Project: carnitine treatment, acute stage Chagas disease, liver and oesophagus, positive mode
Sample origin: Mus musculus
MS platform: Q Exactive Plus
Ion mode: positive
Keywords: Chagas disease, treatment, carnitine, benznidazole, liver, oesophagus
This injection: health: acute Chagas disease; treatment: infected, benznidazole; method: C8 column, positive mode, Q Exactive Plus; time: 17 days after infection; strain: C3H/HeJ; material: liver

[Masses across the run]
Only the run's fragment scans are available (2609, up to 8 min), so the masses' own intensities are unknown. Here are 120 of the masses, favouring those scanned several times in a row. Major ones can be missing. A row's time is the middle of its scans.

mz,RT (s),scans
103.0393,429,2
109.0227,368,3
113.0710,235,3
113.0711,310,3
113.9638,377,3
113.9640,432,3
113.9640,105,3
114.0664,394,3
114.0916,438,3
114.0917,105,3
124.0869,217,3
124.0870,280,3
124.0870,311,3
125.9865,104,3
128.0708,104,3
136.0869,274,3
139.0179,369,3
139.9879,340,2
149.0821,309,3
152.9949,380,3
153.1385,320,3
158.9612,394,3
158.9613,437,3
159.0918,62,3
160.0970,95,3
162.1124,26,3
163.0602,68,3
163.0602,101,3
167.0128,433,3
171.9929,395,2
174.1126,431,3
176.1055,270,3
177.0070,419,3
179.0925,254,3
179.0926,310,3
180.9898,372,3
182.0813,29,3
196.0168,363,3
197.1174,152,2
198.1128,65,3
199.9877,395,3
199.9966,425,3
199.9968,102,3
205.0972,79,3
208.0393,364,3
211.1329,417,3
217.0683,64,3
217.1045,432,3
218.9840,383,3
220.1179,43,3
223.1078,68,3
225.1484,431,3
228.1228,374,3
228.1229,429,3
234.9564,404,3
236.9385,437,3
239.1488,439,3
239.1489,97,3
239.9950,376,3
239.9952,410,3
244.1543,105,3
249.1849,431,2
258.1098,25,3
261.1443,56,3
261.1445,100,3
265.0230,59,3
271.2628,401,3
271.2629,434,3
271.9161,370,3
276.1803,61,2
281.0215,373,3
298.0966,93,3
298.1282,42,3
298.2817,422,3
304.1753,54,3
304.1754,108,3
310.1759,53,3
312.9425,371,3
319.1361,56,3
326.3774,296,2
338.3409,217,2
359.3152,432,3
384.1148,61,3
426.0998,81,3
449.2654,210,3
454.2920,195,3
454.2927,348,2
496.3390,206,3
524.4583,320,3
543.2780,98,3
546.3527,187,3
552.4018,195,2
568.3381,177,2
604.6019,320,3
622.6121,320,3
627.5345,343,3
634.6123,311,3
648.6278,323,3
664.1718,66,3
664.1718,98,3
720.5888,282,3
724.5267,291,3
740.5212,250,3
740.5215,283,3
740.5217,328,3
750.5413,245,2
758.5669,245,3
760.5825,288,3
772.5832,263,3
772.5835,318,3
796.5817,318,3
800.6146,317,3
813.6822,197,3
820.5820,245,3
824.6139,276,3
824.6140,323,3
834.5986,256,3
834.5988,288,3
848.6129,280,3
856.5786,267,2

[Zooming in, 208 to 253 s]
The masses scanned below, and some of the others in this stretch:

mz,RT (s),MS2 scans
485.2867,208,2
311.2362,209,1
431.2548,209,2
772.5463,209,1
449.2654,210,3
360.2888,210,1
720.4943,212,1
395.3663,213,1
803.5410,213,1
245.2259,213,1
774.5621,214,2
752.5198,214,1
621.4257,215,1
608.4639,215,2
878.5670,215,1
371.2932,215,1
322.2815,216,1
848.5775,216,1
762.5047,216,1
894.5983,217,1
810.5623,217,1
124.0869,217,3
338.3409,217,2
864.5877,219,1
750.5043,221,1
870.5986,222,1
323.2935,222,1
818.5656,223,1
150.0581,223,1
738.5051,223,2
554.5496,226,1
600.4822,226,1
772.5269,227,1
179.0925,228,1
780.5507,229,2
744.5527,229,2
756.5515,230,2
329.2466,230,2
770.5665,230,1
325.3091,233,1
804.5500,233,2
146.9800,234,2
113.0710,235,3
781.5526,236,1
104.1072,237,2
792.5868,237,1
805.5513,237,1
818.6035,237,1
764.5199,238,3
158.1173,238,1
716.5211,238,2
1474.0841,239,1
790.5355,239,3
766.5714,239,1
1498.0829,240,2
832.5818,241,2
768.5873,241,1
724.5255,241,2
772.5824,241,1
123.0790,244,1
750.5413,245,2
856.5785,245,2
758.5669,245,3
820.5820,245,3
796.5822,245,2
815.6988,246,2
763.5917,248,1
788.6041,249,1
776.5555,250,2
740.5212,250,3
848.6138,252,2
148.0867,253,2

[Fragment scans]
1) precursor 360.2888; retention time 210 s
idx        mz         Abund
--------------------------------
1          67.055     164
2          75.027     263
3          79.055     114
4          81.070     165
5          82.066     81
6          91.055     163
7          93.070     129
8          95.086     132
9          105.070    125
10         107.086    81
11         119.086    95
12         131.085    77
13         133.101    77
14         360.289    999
Composition C23H38NO2+; not identified further. Confidence 0.91.
Peak formulas, by exact mass: 360.289 = C23H38NO2+ precursor | 133.101 = C10H13+ | 131.085 = C10H11+ | 119.086 = C9H11+ | 107.086 = C8H11+ | 105.070 = C8H9+ | 95.086 = C7H11+ | 93.070 = C7H9+ | 91.055 = C7H7+ | 82.066 = C5H8N+ | 81.070 = C6H9+ | 79.055 = C6H7+ | 67.055 = C5H7+

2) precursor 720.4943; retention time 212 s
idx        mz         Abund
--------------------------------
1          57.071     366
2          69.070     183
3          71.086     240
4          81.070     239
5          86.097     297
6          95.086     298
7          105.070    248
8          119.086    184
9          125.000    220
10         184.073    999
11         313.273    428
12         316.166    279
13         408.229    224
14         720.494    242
Tentative composition C41H71NO7P+. Another ion of the same compound would help confirm this. Confidence 0.78.
Peak formulas, by exact mass: 720.494 = C41H71NO7P+ precursor | 408.229 = C22H35NO4P+ | 316.166 = C15H27NO4P+ | 313.273 = C19H37O3+ | 184.073 = C5H15NO4P+ | 125.000 = C2H6O4P+ | 119.086 = C9H11+ | 105.070 = C8H9+ | 95.086 = C7H11+ | 86.097 = C5H12N+ | 81.070 = C6H9+ | 71.086 = C5H11+ | 69.070 = C5H9+ | 57.071 = C4H9+

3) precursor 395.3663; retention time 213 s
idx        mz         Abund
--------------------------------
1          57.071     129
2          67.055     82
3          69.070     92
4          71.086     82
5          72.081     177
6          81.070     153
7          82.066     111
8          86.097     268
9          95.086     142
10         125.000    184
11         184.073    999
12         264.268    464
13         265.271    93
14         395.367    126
Low-mass fragments fit 95.086 C7H11+, 86.097 C5H12N+, 82.066 C5H8N+, 81.070 C6H9+, 72.081 C4H10N+, 71.086 C5H11+, 69.070 C5H9+, 67.055 C5H7+, 57.071 C4H9+. No formula scored well. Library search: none.

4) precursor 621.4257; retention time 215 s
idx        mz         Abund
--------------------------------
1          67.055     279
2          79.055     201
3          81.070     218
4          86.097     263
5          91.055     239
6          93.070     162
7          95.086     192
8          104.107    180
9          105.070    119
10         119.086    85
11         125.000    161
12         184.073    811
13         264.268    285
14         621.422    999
Low-mass fragments fit 119.086 C9H11+, 105.070 C8H9+, 104.107 C5H14NO+, 95.086 C7H11+, 93.070 C7H9+, 91.055 C7H7+, 86.097 C5H12N+, 81.070 C6H9+, 79.055 C6H7+, 67.055 C5H7+. Ranked ion formulas (unconfirmed): C38H57N2O5+ 0.20. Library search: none.

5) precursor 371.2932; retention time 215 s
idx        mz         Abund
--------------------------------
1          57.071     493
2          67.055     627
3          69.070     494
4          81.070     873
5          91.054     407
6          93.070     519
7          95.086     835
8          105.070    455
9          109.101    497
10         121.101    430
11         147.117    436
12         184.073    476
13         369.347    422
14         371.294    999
Low-mass fragments fit 147.117 C11H15+, 121.101 C9H13+, 109.101 C8H13+, 105.070 C8H9+, 95.086 C7H11+, 93.070 C7H9+, 91.054 C7H7+, 81.070 C6H9+, 69.070 C5H9+, 67.055 C5H7+, 57.071 C4H9+. No formula scored well. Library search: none.

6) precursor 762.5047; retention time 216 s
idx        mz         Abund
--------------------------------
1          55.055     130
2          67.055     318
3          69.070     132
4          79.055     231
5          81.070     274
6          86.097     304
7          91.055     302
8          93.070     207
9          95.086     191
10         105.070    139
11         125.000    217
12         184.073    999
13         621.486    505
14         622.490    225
Composition C41H74NNaO8P+; not identified further. Another ion of the same compound would help confirm this. Confidence 0.96.
Peak formulas, by exact mass: 621.486 = C39H66NaO4+ | 105.070 = C8H9+ | 95.086 = C7H11+ | 93.070 = C7H9+ | 91.055 = C7H7+ | 86.097 = C5H12N+ | 81.070 = C6H9+ | 79.055 = C6H7+ | 69.070 = C5H9+ | 67.055 = C5H7+ | 55.055 = C4H7+

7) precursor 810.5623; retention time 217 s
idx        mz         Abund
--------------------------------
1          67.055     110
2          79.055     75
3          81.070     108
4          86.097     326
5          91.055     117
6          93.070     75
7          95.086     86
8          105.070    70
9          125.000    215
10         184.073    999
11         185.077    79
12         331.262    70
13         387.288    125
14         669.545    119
Composition C45H81NO9P+; not identified further. Another ion of the same compound would help confirm this. Confidence 0.96.
Peak formulas, by exact mass: 387.288 = C25H39O3+ | 331.262 = C22H35O2+ | 184.073 = C5H15NO4P+ | 125.000 = C2H6O4P+ | 105.070 = C8H9+ | 95.086 = C7H11+ | 93.070 = C7H9+ | 91.055 = C7H7+ | 86.097 = C5H12N+ | 81.070 = C6H9+ | 79.055 = C6H7+ | 67.055 = C5H7+

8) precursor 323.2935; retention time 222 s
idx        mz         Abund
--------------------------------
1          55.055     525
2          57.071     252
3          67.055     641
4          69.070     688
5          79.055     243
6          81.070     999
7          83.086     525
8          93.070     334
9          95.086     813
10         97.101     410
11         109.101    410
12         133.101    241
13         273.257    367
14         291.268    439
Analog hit: FA 18:1;O methyl ester | [M+H-H2O]+ | delta +28.0313 | +C2H4. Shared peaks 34, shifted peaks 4. That gives C21H39O2+. Suggests C2H4 more (chain two carbons longer, or two methyls).
Peak formulas, by exact mass: 291.268 = C20H35O+ | 273.257 = C20H33+ | 133.101 = C10H13+ | 109.101 = C8H13+ | 97.101 = C7H13+ | 95.086 = C7H11+ | 93.070 = C7H9+ | 83.086 = C6H11+ | 81.070 = C6H9+ | 79.055 = C6H7+ | 69.070 = C5H9+ | 67.055 = C5H7+ | 57.071 = C4H9+ | 55.055 = C4H7+

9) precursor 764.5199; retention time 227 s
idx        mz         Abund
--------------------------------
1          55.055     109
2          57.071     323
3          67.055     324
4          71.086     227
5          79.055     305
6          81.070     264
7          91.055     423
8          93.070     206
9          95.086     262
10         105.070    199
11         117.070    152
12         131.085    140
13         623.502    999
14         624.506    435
Level 3: PE 38:6 | C43H74NO8P | [M+H]+.
Peak formulas, by exact mass: 131.085 = C10H11+ | 117.070 = C9H9+ | 105.070 = C8H9+ | 95.086 = C7H11+ | 93.070 = C7H9+ | 91.055 = C7H7+ | 81.070 = C6H9+ | 79.055 = C6H7+ | 71.086 = C5H11+ | 67.055 = C5H7+ | 57.071 = C4H9+ | 55.055 = C4H7+

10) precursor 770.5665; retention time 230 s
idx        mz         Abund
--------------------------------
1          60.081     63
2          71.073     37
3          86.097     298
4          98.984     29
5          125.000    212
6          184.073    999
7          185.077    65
Composition C43H81NO8P+; not identified further. Confidence 1.00.
Peak formulas, by exact mass: 184.073 = C5H15NO4P+ | 125.000 = C2H6O4P+ | 86.097 = C5H12N+ | 60.081 = C3H10N+

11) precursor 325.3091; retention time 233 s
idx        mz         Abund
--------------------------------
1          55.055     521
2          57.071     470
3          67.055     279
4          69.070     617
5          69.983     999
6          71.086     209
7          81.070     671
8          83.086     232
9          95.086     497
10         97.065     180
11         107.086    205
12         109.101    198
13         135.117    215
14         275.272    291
Tentative composition C21H41O2+. Confidence 0.57.
Peak formulas, by exact mass: 135.117 = C10H15+ | 109.101 = C8H13+ | 107.086 = C8H11+ | 97.065 = C6H9O+ | 95.086 = C7H11+ | 83.086 = C6H11+ | 81.070 = C6H9+ | 71.086 = C5H11+ | 69.070 = C5H9+ | 67.055 = C5H7+ | 57.071 = C4H9+ | 55.055 = C4H7+

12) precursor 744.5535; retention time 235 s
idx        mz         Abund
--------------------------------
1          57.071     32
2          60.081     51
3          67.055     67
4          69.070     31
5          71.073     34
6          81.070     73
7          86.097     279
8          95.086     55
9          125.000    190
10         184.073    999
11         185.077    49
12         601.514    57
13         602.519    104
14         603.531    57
Composition C41H79NO8P+; not identified further. Confidence 0.99. Likely class: Glycerophospholipids.
Peak formulas, by exact mass: 184.073 = C5H15NO4P+ | 125.000 = C2H6O4P+ | 95.086 = C7H11+ | 86.097 = C5H12N+ | 81.070 = C6H9+ | 67.055 = C5H7+ | 60.081 = C3H10N+

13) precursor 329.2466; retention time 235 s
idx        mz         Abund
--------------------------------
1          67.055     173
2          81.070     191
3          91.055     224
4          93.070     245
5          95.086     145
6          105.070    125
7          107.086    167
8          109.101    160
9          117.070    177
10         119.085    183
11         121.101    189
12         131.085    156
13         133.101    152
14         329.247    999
Composition C22H33O2+; not identified further. Confidence 1.00.
Peak formulas, by exact mass: 329.247 = C22H33O2+ precursor | 133.101 = C10H13+ | 131.085 = C10H11+ | 121.101 = C9H13+ | 119.085 = C9H11+ | 117.070 = C9H9+ | 109.101 = C8H13+ | 107.086 = C8H11+ | 105.070 = C8H9+ | 95.086 = C7H11+ | 93.070 = C7H9+ | 91.055 = C7H7+ | 81.070 = C6H9+ | 67.055 = C5H7+

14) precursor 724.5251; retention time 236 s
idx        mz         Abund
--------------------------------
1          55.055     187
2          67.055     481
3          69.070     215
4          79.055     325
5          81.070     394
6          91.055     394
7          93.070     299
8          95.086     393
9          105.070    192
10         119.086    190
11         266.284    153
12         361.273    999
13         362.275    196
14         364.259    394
Composition C41H75NO7P+; not identified further. Confidence 1.00.
Peak formulas, by exact mass: 361.273 = C23H37O3+ | 266.284 = C18H36N+ | 119.086 = C9H11+ | 105.070 = C8H9+ | 95.086 = C7H11+ | 93.070 = C7H9+ | 91.055 = C7H7+ | 81.070 = C6H9+ | 79.055 = C6H7+ | 69.070 = C5H9+ | 67.055 = C5H7+ | 55.055 = C4H7+

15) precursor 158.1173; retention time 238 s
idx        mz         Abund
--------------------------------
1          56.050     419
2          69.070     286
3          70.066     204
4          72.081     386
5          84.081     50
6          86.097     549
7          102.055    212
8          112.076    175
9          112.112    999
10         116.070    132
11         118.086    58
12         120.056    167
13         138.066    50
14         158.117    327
Likely formula C8H15NO2 ([M+H]+, ion C8H16NO2+). Confidence 0.85.
Possible structures for C8H15NO2 [M+H]+ (probability): 2-(ethenylamino)-4-methylpentanoic acid, C=CNC(CC(C)C)C(=O)O, p=13% | 2-methyl-4-(2-methylpropyl)-1,3-oxazolidin-5-one, CC(C)CC1NC(C)OC1=O, p=4% | something else, p=83%
Peak formulas, by exact mass: 158.117 = C8H16NO2+ precursor | 118.086 = C5H12NO2+ | 116.070 = C5H10NO2+ | 112.112 = C7H14N+ | 112.076 = C6H10NO+ | 102.055 = C4H8NO2+ | 86.097 = C5H12N+ | 84.081 = C5H10N+ | 72.081 = C4H10N+ | 70.066 = C4H8N+ | 69.070 = C5H9+ | 56.050 = C3H6N+

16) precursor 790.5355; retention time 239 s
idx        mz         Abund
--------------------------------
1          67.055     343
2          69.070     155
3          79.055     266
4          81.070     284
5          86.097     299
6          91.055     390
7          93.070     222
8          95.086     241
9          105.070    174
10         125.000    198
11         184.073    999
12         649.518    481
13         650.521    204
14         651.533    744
Composition C45H77NO8P+; not identified further. Confidence 0.91.
Peak formulas, by exact mass: 651.533 = C43H71O4+ | 184.073 = C5H15NO4P+ | 125.000 = C2H6O4P+ | 105.070 = C8H9+ | 95.086 = C7H11+ | 93.070 = C7H9+ | 91.055 = C7H7+ | 86.097 = C5H12N+ | 81.070 = C6H9+ | 79.055 = C6H7+ | 69.070 = C5H9+ | 67.055 = C5H7+

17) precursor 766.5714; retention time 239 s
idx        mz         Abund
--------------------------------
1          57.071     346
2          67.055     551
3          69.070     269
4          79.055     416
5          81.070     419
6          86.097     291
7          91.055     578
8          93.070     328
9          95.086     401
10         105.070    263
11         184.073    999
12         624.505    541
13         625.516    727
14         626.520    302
Lipid: PC O-36:5 (C44H80NO7P, [M+H]+). Sum composition; the individual chains are not resolved.
Peak formulas, by exact mass: 625.516 = C34H74O7P+ | 184.073 = C5H15NO4P+ | 105.070 = C8H9+ | 95.086 = C7H11+ | 93.070 = C7H9+ | 91.055 = C7H7+ | 86.097 = C5H12N+ | 81.070 = C6H9+ | 79.055 = C6H7+ | 69.070 = C5H9+ | 67.055 = C5H7+ | 57.071 = C4H9+

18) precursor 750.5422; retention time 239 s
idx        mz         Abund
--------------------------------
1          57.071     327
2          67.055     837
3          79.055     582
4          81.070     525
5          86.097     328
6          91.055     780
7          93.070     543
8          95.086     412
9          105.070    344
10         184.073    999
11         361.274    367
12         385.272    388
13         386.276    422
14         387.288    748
Composition C43H77NO7P+; not identified further. Confidence 0.96.
Peak formulas, by exact mass: 361.274 = C23H37O3+ | 184.073 = C5H15NO4P+ | 105.070 = C8H9+ | 95.086 = C7H11+ | 93.070 = C7H9+ | 91.055 = C7H7+ | 86.097 = C5H12N+ | 81.070 = C6H9+ | 79.055 = C6H7+ | 67.055 = C5H7+ | 57.071 = C4H9+

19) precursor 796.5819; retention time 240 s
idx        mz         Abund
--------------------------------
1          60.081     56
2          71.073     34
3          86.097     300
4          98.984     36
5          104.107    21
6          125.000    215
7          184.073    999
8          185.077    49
Composition C45H83NO8P+; not identified further. Confidence 0.94. Likely class: Glycerophospholipids.
Peak formulas, by exact mass: 184.073 = C5H15NO4P+ | 125.000 = C2H6O4P+ | 86.097 = C5H12N+ | 60.081 = C3H10N+

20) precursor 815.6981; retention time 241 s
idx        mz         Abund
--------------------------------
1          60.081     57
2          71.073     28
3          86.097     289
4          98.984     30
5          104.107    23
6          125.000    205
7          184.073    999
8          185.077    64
Level 3: SM 42:1;O2 | C47H95N2O6P | [M+H]+.
Peak formulas, by exact mass: 184.073 = C5H15NO4P+ | 125.000 = C2H6O4P+ | 86.097 = C5H12N+ | 60.081 = C3H10N+

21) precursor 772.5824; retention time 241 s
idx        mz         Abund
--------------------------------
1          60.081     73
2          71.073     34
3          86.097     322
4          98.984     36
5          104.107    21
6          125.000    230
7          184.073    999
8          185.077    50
Composition C43H83NO8P+; not identified further. Confidence 0.99.
Peak formulas, by exact mass: 184.073 = C5H15NO4P+ | 125.000 = C2H6O4P+ | 86.097 = C5H12N+ | 60.081 = C3H10N+

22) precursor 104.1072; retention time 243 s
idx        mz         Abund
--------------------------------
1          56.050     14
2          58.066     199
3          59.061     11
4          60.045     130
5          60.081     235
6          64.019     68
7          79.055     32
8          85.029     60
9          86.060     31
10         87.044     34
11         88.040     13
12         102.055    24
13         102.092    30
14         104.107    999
Composition C5H14NO+; not identified further. May be an in-source fragment. Confidence 1.00.
Peak formulas, by exact mass: 104.107 = C5H14NO+ precursor | 60.081 = C3H10N+ | 60.045 = C2H6NO+ | 58.066 = C3H8N+ | 56.050 = C3H6N+

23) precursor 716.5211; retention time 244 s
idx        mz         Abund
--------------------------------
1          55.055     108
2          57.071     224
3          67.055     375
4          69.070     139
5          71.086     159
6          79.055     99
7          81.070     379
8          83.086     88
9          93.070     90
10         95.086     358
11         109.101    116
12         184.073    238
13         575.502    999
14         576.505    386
Composition C39H75NO8P+; not identified further. Confidence 1.00.
Peak formulas, by exact mass: 575.502 = C37H67O4+ | 184.073 = C5H15NO4P+ | 109.101 = C8H13+ | 95.086 = C7H11+ | 93.070 = C7H9+ | 83.086 = C6H11+ | 81.070 = C6H9+ | 79.055 = C6H7+ | 71.086 = C5H11+ | 69.070 = C5H9+ | 67.055 = C5H7+ | 57.071 = C4H9+ | 55.055 = C4H7+

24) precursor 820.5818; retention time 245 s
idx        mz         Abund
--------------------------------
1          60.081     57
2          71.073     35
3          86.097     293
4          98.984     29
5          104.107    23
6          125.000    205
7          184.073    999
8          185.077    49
Composition C47H83NO8P+; not identified further. Confidence 0.99. Likely class: Glycerophospholipids.
Peak formulas, by exact mass: 184.073 = C5H15NO4P+ | 125.000 = C2H6O4P+ | 86.097 = C5H12N+ | 60.081 = C3H10N+

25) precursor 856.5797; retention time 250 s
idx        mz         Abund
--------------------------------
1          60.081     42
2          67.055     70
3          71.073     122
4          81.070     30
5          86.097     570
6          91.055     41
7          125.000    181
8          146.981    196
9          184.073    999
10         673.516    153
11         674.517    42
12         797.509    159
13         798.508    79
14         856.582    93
[M+H]+ of PC 42:9, C50H82NO8P. Confidence 0.94.
Peak formulas, by exact mass: 856.582 = C50H83NO8P+ precursor | 798.508 = C46H73NO8P+ | 797.509 = C47H74O8P+ | 673.516 = C38H74O7P+ | 184.073 = C5H15NO4P+ | 125.000 = C2H6O4P+ | 91.055 = C7H7+ | 86.097 = C5H12N+ | 67.055 = C5H7+ | 60.081 = C3H10N+

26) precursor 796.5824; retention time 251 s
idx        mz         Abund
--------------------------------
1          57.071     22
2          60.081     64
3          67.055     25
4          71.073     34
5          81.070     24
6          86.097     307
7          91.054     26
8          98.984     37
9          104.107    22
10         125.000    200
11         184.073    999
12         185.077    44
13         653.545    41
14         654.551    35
Composition C45H83NO8P+; not identified further. Confidence 0.94.
Peak formulas, by exact mass: 184.073 = C5H15NO4P+ | 125.000 = C2H6O4P+ | 86.097 = C5H12N+ | 60.081 = C3H10N+

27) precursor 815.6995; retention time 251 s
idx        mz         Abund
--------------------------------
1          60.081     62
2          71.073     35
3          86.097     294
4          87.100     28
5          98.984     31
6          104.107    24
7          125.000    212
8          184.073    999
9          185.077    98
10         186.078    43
SM 42:1;O2, C47H95N2O6P, [M+H]+; sphingomyelin by its class-specific fragments.
Peak formulas, by exact mass: 184.073 = C5H15NO4P+ | 125.000 = C2H6O4P+ | 86.097 = C5H12N+ | 60.081 = C3H10N+

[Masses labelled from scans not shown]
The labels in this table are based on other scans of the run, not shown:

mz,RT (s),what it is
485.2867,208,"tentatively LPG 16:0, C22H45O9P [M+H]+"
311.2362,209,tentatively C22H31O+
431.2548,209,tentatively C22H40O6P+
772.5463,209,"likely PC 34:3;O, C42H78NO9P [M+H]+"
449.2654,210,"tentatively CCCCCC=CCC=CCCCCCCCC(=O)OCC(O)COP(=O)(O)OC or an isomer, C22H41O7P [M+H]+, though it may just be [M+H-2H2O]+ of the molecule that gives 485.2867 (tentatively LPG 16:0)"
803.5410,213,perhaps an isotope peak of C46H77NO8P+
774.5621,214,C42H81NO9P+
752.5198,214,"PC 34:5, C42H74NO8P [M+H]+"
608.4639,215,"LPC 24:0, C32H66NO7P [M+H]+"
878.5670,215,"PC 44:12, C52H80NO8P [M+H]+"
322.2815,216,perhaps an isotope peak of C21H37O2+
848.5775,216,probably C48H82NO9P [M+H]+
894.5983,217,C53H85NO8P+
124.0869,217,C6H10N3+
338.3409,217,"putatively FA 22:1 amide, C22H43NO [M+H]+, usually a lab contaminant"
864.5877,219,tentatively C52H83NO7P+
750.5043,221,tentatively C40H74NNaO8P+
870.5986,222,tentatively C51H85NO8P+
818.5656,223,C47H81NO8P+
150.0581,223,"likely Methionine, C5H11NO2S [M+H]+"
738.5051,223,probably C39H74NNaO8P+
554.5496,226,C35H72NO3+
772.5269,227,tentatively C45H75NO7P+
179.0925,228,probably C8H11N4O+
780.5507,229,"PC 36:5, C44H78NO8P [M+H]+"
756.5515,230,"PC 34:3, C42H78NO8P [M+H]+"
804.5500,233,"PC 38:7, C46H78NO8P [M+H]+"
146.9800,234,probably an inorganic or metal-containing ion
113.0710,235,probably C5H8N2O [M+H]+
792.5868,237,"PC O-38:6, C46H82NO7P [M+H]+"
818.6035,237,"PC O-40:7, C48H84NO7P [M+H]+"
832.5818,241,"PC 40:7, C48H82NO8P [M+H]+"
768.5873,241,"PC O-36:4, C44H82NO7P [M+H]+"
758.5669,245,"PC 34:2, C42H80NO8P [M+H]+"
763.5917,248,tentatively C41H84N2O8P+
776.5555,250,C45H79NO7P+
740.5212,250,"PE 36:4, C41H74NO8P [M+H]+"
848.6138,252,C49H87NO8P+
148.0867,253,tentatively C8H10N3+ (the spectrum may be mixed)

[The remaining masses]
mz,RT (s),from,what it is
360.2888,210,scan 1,C23H38NO2+
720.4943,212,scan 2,tentatively C41H71NO7P+
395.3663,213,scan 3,unknown
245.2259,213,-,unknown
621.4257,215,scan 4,unknown
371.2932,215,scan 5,unknown
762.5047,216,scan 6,probably C41H74NNaO8P+
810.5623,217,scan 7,probably C45H81NO9P+
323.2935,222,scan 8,C21H39O2+
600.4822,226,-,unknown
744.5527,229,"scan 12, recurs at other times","C41H79NO8P+ (perhaps background, or a peak's tail)"
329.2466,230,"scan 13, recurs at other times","C22H33O2+ (perhaps background, or a peak's tail)"
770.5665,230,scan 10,C43H81NO8P+
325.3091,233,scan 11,tentatively C21H41O2+
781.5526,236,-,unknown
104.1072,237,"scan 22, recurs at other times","C5H14NO+ (perhaps background, or a peak's tail)"
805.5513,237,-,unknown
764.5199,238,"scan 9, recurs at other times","PE 38:6, C43H74NO8P [M+H]+ (perhaps background, or a peak's tail)"
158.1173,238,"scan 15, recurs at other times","probably C8H15NO2 [M+H]+ (perhaps background, or a peak's tail)"
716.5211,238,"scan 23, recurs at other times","C39H75NO8P+ (perhaps background, or a peak's tail)"
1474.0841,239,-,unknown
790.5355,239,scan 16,C45H77NO8P+
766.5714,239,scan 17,"PC O-36:5, C44H80NO7P [M+H]+"
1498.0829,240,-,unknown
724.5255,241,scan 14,C41H75NO7P+
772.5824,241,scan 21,C43H83NO8P+
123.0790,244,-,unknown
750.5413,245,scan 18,C43H77NO7P+
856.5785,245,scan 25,"PC 42:9, C50H82NO8P [M+H]+"
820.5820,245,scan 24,C47H83NO8P+
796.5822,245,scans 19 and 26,C45H83NO8P+
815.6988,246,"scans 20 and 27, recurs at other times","SM 42:1;O2, C47H95N2O6P [M+H]+ (perhaps background, or a peak's tail)"
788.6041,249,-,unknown